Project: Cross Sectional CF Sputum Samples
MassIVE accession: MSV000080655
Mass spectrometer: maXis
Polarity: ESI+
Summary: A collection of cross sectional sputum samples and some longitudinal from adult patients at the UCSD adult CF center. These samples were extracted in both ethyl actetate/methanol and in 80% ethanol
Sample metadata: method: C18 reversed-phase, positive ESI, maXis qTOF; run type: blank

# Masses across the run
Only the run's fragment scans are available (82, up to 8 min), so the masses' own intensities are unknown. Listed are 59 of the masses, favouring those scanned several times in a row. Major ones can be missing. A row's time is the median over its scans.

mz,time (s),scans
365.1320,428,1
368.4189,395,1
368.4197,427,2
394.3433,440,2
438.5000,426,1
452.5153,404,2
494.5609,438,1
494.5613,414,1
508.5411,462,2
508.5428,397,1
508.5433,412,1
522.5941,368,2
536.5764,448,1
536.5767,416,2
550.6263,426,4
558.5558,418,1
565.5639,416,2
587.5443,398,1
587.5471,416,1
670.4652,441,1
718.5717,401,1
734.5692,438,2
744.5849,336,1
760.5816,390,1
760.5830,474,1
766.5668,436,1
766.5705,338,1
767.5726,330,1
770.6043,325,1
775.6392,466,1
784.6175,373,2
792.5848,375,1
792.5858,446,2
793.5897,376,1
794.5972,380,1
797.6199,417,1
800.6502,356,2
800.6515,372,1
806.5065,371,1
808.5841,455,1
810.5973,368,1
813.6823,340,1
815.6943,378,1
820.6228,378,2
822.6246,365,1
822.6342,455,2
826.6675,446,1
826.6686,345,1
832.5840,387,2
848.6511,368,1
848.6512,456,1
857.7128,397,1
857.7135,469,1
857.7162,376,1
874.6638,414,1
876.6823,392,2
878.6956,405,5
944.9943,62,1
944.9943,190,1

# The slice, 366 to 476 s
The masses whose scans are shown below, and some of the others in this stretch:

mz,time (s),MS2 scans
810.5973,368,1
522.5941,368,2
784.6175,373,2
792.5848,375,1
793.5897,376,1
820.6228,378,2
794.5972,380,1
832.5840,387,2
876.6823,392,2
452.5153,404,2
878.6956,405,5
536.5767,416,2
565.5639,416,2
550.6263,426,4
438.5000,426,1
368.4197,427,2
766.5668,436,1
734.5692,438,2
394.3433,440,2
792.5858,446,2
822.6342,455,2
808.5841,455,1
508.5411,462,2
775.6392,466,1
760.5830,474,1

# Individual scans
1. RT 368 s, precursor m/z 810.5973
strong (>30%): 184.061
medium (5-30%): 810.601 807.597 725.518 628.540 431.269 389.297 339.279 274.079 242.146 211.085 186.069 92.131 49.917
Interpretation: Best ion formula, uncertain: C46H85NO8P+. This scan alone may not settle the call. (p = 0.70).
Annotated peaks:
- m/z 810.601 C46H85NO8P+ (precursor)
- m/z 628.540 C37H75NO4P+
- m/z 431.269 C26H40O3P+

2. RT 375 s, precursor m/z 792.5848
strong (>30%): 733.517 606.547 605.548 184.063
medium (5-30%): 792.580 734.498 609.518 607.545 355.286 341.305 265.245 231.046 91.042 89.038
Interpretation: Not annotated.

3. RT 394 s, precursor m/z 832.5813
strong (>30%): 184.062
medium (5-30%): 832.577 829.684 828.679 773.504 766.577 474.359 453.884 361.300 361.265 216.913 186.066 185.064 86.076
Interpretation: Best ion formula, uncertain: C46H84NNaO8P+. (p = 0.58).
Annotated peaks:
- m/z 832.577 C46H84NNaO8P+ (precursor)
- m/z 773.504 C43H75NaO8P+
- m/z 474.359 C29H48NO4+

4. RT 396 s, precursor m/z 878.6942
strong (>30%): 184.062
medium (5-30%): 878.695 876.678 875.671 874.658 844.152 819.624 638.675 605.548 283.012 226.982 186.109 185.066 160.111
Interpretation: No confident match or formula.

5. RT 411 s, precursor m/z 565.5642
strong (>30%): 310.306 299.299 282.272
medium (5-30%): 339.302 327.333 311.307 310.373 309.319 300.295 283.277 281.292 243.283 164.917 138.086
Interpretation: Best ion formula, uncertain: C36H73N2O2+. Much of the strong signal is not assigned to this ion.

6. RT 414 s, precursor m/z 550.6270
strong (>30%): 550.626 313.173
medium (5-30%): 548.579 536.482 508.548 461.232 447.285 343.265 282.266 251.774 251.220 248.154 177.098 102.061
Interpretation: Best ion formula, uncertain: C38H80N+. Much of the strong signal is not assigned to this ion.

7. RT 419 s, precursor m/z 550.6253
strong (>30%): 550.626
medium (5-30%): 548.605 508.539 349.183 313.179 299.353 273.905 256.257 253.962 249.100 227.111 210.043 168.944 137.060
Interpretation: Best ion formula, uncertain: C38H80N+. This scan alone may not settle the call. Much of the strong signal is not assigned to this ion.

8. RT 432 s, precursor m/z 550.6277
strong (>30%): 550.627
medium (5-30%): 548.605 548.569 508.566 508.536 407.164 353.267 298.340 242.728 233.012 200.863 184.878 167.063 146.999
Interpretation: Best ion formula, uncertain: C38H80N+. Much of the strong signal is not assigned to this ion.

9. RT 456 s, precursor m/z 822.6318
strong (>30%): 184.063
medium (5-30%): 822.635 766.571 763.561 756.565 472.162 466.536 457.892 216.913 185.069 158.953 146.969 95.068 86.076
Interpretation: Precursor loses C4H8 to 766.571, C3H9N to 763.561.

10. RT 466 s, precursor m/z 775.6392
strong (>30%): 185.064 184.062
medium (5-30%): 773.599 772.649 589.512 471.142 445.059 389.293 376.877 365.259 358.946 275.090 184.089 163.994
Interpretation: Unknown.

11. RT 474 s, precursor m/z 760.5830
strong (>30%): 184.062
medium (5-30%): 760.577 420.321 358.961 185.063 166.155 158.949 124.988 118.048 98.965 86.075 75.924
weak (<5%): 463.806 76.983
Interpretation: Best ion formula, uncertain: C42H83NO8P+. This scan alone may not settle the call. Much of the strong signal is not assigned to this ion.

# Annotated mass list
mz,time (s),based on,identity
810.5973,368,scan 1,tentatively C46H85NO8P+
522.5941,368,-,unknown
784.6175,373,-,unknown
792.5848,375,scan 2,unknown
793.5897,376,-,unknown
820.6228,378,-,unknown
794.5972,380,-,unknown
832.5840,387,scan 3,tentatively C46H84NNaO8P+
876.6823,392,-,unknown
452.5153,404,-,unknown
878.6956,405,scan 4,unknown
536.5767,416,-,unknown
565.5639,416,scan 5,tentatively C36H73N2O2+ (the spectrum may be mixed)
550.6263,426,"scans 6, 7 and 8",tentatively C38H80N+ (the spectrum may be mixed)
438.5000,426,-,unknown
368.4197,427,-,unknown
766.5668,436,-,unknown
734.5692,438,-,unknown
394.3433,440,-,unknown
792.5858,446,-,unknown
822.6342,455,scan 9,unknown
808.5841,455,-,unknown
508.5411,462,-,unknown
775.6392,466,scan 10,unknown
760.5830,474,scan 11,tentatively C42H83NO8P+ (the spectrum may be mixed)